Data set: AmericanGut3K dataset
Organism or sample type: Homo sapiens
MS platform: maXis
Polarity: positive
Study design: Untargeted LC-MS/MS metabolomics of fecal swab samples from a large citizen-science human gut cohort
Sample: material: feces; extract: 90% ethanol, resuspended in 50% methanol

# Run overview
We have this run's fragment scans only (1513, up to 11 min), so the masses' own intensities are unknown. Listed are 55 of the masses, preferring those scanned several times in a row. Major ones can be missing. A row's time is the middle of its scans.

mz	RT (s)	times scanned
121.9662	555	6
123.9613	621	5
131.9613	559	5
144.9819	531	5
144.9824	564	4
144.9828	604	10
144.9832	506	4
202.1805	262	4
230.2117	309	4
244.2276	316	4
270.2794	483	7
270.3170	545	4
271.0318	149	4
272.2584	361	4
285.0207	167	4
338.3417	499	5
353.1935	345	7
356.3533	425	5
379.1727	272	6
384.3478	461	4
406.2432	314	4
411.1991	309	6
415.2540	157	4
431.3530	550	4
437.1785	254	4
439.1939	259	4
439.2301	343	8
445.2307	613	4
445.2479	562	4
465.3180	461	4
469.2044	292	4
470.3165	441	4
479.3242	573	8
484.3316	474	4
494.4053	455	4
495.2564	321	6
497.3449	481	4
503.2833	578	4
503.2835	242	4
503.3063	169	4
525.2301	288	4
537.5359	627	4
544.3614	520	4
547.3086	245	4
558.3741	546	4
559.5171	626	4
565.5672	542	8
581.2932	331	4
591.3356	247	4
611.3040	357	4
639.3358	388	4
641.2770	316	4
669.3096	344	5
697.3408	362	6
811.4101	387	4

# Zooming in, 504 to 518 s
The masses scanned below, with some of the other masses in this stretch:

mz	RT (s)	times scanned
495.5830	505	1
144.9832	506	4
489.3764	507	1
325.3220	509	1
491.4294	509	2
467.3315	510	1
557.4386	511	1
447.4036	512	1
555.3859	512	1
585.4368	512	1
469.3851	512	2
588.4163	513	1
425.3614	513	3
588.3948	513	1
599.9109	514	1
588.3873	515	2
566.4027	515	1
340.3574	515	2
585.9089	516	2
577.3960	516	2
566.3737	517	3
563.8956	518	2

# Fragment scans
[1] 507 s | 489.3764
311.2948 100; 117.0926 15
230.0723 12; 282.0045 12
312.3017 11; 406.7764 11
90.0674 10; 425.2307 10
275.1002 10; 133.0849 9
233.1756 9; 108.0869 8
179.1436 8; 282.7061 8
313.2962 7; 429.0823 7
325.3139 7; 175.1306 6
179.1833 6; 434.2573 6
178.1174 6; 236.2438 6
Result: The ion is C27H53O7+. This scan alone may not settle the call.
Fragment ions:
  179.1436: C12H19O+
  233.1756: C12H25O4+
  311.2948: C20H39O2+

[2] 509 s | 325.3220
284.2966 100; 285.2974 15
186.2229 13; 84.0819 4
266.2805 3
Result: Best ion formula, uncertain: C20H41N2O+. This scan alone may not settle the call.

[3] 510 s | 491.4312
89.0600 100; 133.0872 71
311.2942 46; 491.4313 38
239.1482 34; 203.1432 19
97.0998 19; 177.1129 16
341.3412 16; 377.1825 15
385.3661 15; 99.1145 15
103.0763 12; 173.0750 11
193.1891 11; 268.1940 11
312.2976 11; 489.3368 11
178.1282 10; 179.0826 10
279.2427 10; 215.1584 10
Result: Ion C28H59O6+, likely [M+H]+ of C28H58O6; structure open.

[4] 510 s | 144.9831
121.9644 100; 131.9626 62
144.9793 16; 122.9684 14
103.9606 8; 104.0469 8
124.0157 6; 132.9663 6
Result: Likely inorganic or metal-containing ion.

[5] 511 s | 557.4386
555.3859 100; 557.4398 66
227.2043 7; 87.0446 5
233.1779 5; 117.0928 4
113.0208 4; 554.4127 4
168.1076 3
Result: Best ion formula, uncertain: C30H62NaO7+. This ion alone may not settle the call. Much of the strong signal is not assigned to this ion.

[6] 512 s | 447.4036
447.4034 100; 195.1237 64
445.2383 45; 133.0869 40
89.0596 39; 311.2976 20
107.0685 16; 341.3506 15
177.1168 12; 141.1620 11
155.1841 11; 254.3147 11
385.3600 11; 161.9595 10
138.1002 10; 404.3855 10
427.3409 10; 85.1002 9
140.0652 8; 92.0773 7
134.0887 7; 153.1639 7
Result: The ion is C26H55O5+. This scan alone may not settle the call.

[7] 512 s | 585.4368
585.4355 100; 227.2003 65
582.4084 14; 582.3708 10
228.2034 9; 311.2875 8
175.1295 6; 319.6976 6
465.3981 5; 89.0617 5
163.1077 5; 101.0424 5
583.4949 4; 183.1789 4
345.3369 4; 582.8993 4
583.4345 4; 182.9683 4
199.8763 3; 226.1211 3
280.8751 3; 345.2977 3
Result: Best ion formula, uncertain: C33H61O8+. This scan alone may not settle the call.
Fragment ions:
  227.2003: C14H27O2+
  345.2977: C20H41O4+
  345.3369: C21H45O3+
  585.4355: C33H61O8+ precursor

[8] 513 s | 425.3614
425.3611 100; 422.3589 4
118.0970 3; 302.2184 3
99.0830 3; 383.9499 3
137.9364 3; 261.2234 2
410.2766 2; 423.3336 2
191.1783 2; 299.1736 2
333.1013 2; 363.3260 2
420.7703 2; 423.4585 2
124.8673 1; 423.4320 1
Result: Best ion formula, uncertain: C26H49O4+. This scan alone may not settle the call.

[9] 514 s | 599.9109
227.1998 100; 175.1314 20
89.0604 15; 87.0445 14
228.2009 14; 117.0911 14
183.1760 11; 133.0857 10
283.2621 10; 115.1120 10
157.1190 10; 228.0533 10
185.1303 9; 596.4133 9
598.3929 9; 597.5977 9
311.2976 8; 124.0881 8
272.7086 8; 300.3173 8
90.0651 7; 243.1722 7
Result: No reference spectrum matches. No confident formula. By mass alone: 117.0911 C6H13O2+, 115.1120 C7H15O+, 89.0604 C4H9O2+, 87.0445 C4H7O2+.

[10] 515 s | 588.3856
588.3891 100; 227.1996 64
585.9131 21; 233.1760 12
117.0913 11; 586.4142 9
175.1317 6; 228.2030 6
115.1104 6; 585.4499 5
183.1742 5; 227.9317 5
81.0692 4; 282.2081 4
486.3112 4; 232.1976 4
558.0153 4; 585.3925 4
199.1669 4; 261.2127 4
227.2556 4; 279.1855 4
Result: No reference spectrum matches. No confident formula. By mass alone: 117.0913 C6H13O2+, 81.0692 C6H9+.

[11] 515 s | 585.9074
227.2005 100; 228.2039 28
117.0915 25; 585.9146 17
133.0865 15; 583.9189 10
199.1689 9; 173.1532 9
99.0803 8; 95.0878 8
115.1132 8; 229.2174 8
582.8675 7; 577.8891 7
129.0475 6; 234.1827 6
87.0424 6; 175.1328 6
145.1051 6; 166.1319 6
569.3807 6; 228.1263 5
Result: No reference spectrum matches. No confident formula. By mass alone: 117.0915 C6H13O2+.

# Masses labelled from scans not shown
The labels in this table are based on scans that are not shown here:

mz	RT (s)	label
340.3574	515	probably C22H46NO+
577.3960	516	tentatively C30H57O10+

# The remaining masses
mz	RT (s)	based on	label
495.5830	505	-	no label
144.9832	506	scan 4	probably an inorganic or metal-containing ion
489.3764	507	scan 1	probably C27H53O7+
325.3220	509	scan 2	tentatively C20H41N2O+
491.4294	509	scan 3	probably C28H58O6 [M+H]+
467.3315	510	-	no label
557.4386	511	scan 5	tentatively C30H62NaO7+ (the spectrum may be mixed)
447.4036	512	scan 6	probably C26H55O5+
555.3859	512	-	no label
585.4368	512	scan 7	tentatively C33H61O8+
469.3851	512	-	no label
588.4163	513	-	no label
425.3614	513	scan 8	tentatively C26H49O4+
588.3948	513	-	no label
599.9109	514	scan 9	no label
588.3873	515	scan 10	no label
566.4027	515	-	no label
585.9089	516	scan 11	no label
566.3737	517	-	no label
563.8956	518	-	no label